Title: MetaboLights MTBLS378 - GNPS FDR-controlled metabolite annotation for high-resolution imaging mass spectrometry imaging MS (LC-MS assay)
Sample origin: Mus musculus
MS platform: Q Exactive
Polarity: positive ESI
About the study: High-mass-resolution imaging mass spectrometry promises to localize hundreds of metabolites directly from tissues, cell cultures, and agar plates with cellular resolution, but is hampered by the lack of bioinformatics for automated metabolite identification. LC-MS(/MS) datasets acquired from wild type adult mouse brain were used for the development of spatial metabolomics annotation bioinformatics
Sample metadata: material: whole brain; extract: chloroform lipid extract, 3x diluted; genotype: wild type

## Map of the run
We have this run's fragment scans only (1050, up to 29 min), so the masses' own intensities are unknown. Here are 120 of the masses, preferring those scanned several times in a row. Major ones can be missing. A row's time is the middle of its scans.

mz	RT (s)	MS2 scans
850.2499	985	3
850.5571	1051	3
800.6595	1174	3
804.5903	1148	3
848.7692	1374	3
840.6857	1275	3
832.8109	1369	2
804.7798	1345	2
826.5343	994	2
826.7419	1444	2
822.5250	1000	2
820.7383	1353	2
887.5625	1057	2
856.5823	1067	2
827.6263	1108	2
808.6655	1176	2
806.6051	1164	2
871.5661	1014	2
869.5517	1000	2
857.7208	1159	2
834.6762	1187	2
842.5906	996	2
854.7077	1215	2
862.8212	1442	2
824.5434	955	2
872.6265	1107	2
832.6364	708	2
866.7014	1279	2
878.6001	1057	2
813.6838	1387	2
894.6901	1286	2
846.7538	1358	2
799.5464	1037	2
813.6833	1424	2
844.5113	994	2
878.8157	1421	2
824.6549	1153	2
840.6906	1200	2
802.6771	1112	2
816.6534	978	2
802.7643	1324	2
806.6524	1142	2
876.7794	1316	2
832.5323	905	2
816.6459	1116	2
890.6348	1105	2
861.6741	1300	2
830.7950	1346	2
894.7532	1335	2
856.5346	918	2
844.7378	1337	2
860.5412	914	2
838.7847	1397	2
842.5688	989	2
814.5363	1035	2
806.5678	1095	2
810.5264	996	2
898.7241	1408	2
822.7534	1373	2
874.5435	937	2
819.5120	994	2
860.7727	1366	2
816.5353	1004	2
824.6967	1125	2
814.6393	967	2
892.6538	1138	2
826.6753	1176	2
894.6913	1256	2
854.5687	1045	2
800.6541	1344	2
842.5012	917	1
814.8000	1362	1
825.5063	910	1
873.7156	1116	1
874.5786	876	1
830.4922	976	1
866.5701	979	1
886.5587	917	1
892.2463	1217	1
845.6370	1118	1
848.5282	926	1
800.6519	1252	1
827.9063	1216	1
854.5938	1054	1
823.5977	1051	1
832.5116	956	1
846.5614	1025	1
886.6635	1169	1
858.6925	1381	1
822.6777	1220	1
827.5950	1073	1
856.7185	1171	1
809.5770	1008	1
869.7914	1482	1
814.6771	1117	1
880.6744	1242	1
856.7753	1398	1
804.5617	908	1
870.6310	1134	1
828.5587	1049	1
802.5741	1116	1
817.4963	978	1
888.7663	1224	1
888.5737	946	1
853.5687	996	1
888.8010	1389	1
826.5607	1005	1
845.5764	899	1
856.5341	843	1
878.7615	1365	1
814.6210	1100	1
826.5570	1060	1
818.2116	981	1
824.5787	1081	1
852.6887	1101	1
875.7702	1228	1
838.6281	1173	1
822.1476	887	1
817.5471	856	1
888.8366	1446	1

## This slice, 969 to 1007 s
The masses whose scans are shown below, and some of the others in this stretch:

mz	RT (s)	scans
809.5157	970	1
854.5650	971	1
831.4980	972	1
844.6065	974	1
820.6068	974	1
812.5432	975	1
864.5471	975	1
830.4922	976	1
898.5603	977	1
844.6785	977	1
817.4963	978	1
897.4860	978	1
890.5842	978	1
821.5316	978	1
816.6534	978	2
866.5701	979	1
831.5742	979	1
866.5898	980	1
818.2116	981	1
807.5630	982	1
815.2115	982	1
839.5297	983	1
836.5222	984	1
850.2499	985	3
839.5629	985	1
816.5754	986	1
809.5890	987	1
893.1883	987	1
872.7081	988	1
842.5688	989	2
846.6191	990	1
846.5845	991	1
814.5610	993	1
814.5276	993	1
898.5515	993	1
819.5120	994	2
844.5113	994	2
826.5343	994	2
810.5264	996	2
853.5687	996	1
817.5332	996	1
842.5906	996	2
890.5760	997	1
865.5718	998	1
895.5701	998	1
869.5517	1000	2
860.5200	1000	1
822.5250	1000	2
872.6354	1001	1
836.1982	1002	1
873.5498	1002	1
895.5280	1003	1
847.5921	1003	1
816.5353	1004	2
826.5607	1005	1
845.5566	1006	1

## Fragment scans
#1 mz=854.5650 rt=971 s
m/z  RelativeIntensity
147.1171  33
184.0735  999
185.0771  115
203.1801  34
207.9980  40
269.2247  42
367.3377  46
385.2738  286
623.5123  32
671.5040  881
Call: Tentative composition C48H82NNaO8P+. This spectrum alone may not be enough to confirm it.
Peak assignments: m/z 671.5040 C45H67O4+; m/z 385.2738 C25H37O3+; m/z 207.9980 C3H8NNaO6P+

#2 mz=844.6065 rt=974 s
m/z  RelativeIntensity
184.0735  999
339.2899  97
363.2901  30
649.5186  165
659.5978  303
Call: Level 3: PS 40:2 | C46H86NO10P | [M+H]+. Only the total of carbons and double bonds is known.
Peak assignments: m/z 659.5978 C43H79O4+ (loss of C3H8NO6P); m/z 649.5186 C43H69O4+; m/z 339.2899 C21H39O3+

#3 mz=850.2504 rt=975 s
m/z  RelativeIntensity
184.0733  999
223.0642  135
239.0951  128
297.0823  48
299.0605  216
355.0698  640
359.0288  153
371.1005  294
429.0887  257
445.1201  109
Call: Reads as siloxane background ion.

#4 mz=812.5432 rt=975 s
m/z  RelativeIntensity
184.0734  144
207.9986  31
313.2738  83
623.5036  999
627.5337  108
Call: phosphatidylglycerol (or its isomer BMP); PG 38:6; C44H75O10P; [M+NH4]+.
Peak assignments: m/z 627.5337 C41H71O4+ (loss of C3H8NO6P); m/z 623.5036 C41H67O4+; m/z 313.2738 C19H37O3+

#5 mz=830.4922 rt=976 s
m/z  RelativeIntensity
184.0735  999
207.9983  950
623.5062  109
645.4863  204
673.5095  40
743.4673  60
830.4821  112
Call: Composition C44H74NNaO10P+; not identified further. Likely class: Glycerophospholipids.
Peak assignments: m/z 207.9983 C3H8NNaO6P+

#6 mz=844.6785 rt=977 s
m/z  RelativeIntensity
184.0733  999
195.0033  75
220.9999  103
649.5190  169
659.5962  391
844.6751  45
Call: [M+H]+ of PC 40:1, C48H94NO8P (rule-based lipid annotation). Sum composition; the individual chains are not resolved.
Peak assignments: m/z 844.6751 C48H95NO8P+ precursor; m/z 659.5962 C43H79O4+; m/z 220.9999 C10H6O4P+

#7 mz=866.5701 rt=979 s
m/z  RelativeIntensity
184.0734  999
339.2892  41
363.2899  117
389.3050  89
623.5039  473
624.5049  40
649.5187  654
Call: The ion is best explained as C51H81NO8P+.
Peak assignments: m/z 649.5187 C43H69O4+; m/z 623.5039 C41H67O4+; m/z 389.3050 C25H41O3+; m/z 363.2899 C23H39O3+; m/z 339.2892 C21H39O3+

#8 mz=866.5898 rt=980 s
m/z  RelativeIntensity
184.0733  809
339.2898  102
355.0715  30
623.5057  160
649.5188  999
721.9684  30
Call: Tentative composition C48H85NO10P+. Likely class: Glycerophospholipids.
Peak assignments: m/z 649.5188 C43H69O4+; m/z 339.2898 C21H39O3+

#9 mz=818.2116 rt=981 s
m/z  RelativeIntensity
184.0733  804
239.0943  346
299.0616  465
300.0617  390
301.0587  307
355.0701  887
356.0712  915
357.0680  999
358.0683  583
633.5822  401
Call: No formula scored well. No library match.

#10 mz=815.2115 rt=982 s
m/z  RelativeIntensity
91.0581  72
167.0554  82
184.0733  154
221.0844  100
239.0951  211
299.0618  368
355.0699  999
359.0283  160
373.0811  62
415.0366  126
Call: Reads as siloxane background ion.

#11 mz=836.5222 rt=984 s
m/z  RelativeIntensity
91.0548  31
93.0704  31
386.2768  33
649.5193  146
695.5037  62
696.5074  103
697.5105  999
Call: Tentative composition C49H75NO8P+. Likely class: Glycerophospholipids.
Peak assignments: m/z 695.5037 C47H67O4+ (loss of C2H8NO4P); m/z 649.5193 C43H69O4+ (loss of C6H6NO4P)

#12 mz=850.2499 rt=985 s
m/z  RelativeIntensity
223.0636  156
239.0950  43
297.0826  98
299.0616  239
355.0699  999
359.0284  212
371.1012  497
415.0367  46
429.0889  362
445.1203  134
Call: Reads as siloxane background ion.

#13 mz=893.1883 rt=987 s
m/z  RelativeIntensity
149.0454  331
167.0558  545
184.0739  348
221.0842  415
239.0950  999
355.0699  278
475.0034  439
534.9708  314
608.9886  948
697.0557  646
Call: Small ions: 167.0558 C6H7N4O2+, 149.0454 C6H5N4O+. No formula scored well. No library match.

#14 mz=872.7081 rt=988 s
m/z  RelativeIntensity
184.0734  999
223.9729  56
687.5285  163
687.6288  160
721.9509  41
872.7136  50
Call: [M+H]+ of PC 42:1, C50H98NO8P (rule-based lipid annotation). Only the total of carbons and double bonds is known.
Peak assignments: m/z 872.7136 C50H99NO8P+ precursor; m/z 687.6288 C45H83O4+

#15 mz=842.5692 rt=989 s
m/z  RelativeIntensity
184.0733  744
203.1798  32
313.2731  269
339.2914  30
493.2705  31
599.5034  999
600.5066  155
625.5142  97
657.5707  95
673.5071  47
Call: Tentative composition C49H81NO8P+.
Peak assignments: m/z 599.5034 C39H67O4+; m/z 313.2731 C19H37O3+

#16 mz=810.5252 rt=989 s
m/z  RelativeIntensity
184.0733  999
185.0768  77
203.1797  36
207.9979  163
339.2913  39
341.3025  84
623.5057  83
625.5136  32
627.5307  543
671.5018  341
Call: [M+H]+ of PS 38:5, C44H76NO10P.
Peak assignments: m/z 671.5018 C38H72O7P+ (loss of C6H5NO3)

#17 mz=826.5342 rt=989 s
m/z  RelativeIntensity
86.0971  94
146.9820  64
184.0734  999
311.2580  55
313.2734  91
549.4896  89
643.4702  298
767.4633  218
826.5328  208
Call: Tentative composition C46H78NNaO8P+. Likely class: Glycerophospholipids. This scan alone may not settle the call.
Peak assignments: m/z 826.5328 C46H78NNaO8P+ precursor; m/z 767.4633 C43H69NaO8P+ (loss of C3H9N); m/z 313.2734 C19H37O3+; m/z 311.2580 C19H35O3+; m/z 146.9820 C2H5NaO4P+; m/z 86.0971 C5H12N+

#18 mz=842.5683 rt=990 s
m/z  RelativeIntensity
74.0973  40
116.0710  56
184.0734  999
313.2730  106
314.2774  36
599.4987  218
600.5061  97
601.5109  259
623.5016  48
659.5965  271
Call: Precursor ion composition C49H81NO8P+; no structure assigned.
Peak assignments: m/z 313.2730 C19H37O3+; m/z 116.0710 C5H10NO2+

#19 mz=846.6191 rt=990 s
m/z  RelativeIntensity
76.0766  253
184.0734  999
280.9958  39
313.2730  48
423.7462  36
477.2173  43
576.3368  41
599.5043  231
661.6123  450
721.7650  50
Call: [M+H]+ of PS 40:1, C46H88NO10P (rule-based lipid annotation).
Peak assignments: m/z 661.6123 C43H81O4+ (loss of C3H8NO6P); m/z 313.2730 C19H37O3+; m/z 76.0766 C3H10NO+

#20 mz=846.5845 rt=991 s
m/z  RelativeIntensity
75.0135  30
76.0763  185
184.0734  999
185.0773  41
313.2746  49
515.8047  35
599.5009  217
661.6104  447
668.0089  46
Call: C45H85NO11P+; most likely C45H84NO11P as [M+H]+. No structure assigned.
Peak assignments: m/z 661.6104 C43H81O4+ (loss of C2H4NO7P); m/z 599.5009 C39H67O4+; m/z 76.0763 C3H10NO+

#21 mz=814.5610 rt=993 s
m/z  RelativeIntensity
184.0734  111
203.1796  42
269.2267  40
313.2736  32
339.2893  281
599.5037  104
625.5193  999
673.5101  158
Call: phosphatidylglycerol (or its isomer BMP); PG 38:5; C44H77O10P; [M+NH4]+. Only the total of carbons and double bonds is known.
Peak assignments: m/z 625.5193 C41H69O4+; m/z 599.5037 C39H67O4+; m/z 339.2893 C21H39O3+; m/z 203.1796 C15H23+

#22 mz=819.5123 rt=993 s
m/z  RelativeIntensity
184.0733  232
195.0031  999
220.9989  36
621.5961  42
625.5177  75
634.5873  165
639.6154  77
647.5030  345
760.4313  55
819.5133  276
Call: Tentative composition C44H77NaO10P+.
Peak assignments: m/z 819.5133 C44H77NaO10P+ precursor; m/z 647.5030 C43H67O4+; m/z 195.0031 C3H9NaO6P+

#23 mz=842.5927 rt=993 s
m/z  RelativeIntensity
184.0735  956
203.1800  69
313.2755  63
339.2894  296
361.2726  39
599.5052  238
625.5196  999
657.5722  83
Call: A weak lead: PC 38:4;O2, C46H84NO10P, [M+H]+. This scan alone may not settle the call.
Peak assignments: m/z 625.5196 C41H69O4+; m/z 339.2894 C21H39O3+; m/z 203.1800 C15H23+

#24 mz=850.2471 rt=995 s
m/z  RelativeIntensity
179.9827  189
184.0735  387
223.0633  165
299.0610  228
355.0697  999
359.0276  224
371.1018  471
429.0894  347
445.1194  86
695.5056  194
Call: Reads as siloxane background ion.

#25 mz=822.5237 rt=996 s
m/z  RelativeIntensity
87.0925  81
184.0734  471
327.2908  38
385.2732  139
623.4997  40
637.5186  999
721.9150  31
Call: Level 3: PS 39:6 | C45H76NO10P | [M+H]+. Sum composition; the individual chains are not resolved.
Peak assignments: m/z 637.5186 C42H69O4+ (loss of C3H8NO6P); m/z 385.2732 C25H37O3+

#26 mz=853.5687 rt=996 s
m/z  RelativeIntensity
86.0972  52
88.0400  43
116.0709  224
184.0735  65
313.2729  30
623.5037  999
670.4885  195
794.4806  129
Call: Tentative composition C46H82N2O10P+. This ion alone may not settle the call.
Peak assignments: m/z 116.0709 C5H10NO2+; m/z 88.0400 C3H6NO2+; m/z 86.0972 C5H12N+

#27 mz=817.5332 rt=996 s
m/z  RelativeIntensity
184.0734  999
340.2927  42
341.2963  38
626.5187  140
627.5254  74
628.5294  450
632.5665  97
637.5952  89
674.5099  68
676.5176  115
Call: Tentative composition C42H78N2O11P+.
Peak assignments: m/z 676.5176 C41H73O5P+•; m/z 674.5099 C37H73NO7P+ (loss of C5H5NO4); m/z 628.5294 C40H70NO4+ (loss of C2H8NO7P)

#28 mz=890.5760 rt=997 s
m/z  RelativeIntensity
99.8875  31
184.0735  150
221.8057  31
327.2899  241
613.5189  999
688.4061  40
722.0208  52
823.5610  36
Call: phosphatidylinositol; PI 37:4; C46H81O13P; [M+NH4]+.
Peak assignments: m/z 613.5189 C40H69O4+; m/z 327.2899 C20H39O3+

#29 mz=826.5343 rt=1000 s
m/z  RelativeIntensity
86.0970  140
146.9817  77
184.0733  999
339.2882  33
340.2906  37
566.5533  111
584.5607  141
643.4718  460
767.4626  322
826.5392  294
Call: Composition C46H78NNaO8P+; not identified further. Likely class: Glycerophospholipids. This ion alone may not settle the call.
Peak assignments: m/z 826.5392 C46H78NNaO8P+ precursor; m/z 767.4626 C43H69NaO8P+ (loss of C3H9N); m/z 643.4718 C43H63O4+; m/z 584.5607 C36H74NO4+; m/z 146.9817 C2H5NaO4P+; m/z 86.0970 C5H12N+

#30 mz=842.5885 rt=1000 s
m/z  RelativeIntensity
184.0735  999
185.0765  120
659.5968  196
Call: C46H85NO10P+; most likely C46H84NO10P as [M+H]+. No structure assigned.
Peak assignments: m/z 659.5968 C43H79O4+ (loss of C3H6NO6P)

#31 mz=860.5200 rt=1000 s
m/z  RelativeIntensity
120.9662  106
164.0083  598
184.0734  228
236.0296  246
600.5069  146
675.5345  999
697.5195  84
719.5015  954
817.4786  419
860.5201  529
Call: Tentative composition C49H76NNaO8P+. Likely class: Glycerophospholipids. This ion alone may not settle the call.
Peak assignments: m/z 860.5201 C49H76NNaO8P+ precursor; m/z 817.4786 C47H71NaO8P+ (loss of C2H5N); m/z 697.5195 C47H69O4+ (loss of C2H7NNaO4P); m/z 675.5345 C45H71O4+ (loss of C4H5NNaO4P); m/z 236.0296 C5H12NNaO6P+; m/z 164.0083 C2H8NNaO4P+

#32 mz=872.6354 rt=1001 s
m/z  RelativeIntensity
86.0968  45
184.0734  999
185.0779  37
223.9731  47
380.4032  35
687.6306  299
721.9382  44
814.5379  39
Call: C48H91NO10P+; most likely C48H90NO10P as [M+H]+. No structure assigned. Likely class: Glycerophospholipids.
Peak assignments: m/z 86.0968 C5H12N+

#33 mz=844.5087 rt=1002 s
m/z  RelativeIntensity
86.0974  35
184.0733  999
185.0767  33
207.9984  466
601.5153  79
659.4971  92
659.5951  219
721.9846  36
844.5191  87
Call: Tentative composition C45H76NNaO10P+. Likely class: Glycerophospholipids. This ion alone may not settle the call.
Peak assignments: m/z 601.5153 C37H70NaO4+; m/z 207.9984 C3H8NNaO6P+

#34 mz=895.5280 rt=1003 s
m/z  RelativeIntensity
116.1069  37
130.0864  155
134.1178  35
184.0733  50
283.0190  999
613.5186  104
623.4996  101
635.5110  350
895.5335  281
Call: A weak lead: PI 37:4, C46H81O13P, [M+Na]+. This ion alone may not settle the call.
Peak assignments: m/z 895.5335 C46H81NaO13P+ precursor; m/z 635.5110 C37H73NaO4P+; m/z 613.5186 C40H69O4+; m/z 283.0190 C6H13NaO9P+

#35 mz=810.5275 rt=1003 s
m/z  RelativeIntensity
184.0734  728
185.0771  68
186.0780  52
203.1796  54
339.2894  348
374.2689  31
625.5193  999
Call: Level 3: PS 38:5 | C44H76NO10P | [M+H]+.
Peak assignments: m/z 625.5193 C41H69O4+ (loss of C3H8NO6P); m/z 339.2894 C21H39O3+; m/z 203.1796 C15H23+

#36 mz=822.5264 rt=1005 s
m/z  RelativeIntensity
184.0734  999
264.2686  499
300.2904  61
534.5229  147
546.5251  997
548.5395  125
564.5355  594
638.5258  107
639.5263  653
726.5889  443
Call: C45H77NO10P+; most likely C45H76NO10P as [M+H]+. No structure assigned. Likely class: Glycerophospholipids.
Peak assignments: m/z 638.5258 C38H73NO4P+ (loss of C7H4O6); m/z 564.5355 C36H70NO3+; m/z 548.5395 C36H70NO2+; m/z 546.5251 C36H68NO2+; m/z 534.5229 C35H68NO2+; m/z 300.2904 C18H38NO2+; m/z 264.2686 C18H34N+

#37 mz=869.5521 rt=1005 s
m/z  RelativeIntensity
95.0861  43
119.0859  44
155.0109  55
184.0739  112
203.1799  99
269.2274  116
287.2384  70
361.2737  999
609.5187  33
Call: A weak lead: PI O-38:6, C47H81O12P, [M+H]+.
Peak assignments: m/z 361.2737 C23H37O3+; m/z 203.1799 C15H23+; m/z 155.0109 C3H8O5P+; m/z 119.0859 C9H11+; m/z 95.0861 C7H11+

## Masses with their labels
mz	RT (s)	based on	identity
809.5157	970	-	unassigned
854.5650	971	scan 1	tentatively C48H82NNaO8P+
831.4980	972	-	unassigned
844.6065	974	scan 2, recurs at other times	PS 40:2, C46H86NO10P [M+H]+ (perhaps background, or a peak's tail)
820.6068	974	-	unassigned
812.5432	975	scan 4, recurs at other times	PG 38:6 or its isomer BMP, C44H75O10P [M+NH4]+ (perhaps background, or a peak's tail)
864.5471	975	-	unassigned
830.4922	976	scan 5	C44H74NNaO10P+
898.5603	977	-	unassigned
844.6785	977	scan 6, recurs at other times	PC 40:1, C48H94NO8P [M+H]+ (perhaps background, or a peak's tail)
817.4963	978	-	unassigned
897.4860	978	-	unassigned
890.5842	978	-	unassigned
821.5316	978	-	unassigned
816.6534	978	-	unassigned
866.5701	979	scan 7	C51H81NO8P+
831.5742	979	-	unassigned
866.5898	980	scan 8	tentatively C48H85NO10P+
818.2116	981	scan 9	unassigned
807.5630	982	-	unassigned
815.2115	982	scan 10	probably a siloxane background ion
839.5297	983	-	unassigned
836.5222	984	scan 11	tentatively C49H75NO8P+
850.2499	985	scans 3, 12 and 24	probably a siloxane background ion
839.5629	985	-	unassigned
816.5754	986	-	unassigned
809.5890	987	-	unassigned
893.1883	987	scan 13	unassigned
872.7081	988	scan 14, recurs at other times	PC 42:1, C50H98NO8P [M+H]+ (perhaps background, or a peak's tail)
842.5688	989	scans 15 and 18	tentatively C49H81NO8P+
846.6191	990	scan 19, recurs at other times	PS 40:1, C46H88NO10P [M+H]+ (perhaps background, or a peak's tail)
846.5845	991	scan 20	probably C45H84NO11P [M+H]+
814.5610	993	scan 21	PG 38:5 or its isomer BMP, C44H77O10P [M+NH4]+
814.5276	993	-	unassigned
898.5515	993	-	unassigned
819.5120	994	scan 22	tentatively C44H77NaO10P+
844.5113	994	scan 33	tentatively C45H76NNaO10P+
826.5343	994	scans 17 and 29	tentatively C46H78NNaO8P+
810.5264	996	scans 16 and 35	PS 38:5, C44H76NO10P [M+H]+
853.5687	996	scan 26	tentatively C46H82N2O10P+
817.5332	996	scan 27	tentatively C42H78N2O11P+
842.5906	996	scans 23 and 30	tentatively PC 38:4;O2, C46H84NO10P [M+H]+
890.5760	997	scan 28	PI 37:4, C46H81O13P [M+NH4]+
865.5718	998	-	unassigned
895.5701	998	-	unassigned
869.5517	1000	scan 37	tentatively PI O-38:6, C47H81O12P [M+H]+
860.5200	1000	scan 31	tentatively C49H76NNaO8P+
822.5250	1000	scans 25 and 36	PS 39:6, C45H76NO10P [M+H]+
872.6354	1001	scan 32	probably C48H90NO10P [M+H]+
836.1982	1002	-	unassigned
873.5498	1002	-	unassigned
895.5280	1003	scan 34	tentatively PI 37:4, C46H81O13P [M+Na]+
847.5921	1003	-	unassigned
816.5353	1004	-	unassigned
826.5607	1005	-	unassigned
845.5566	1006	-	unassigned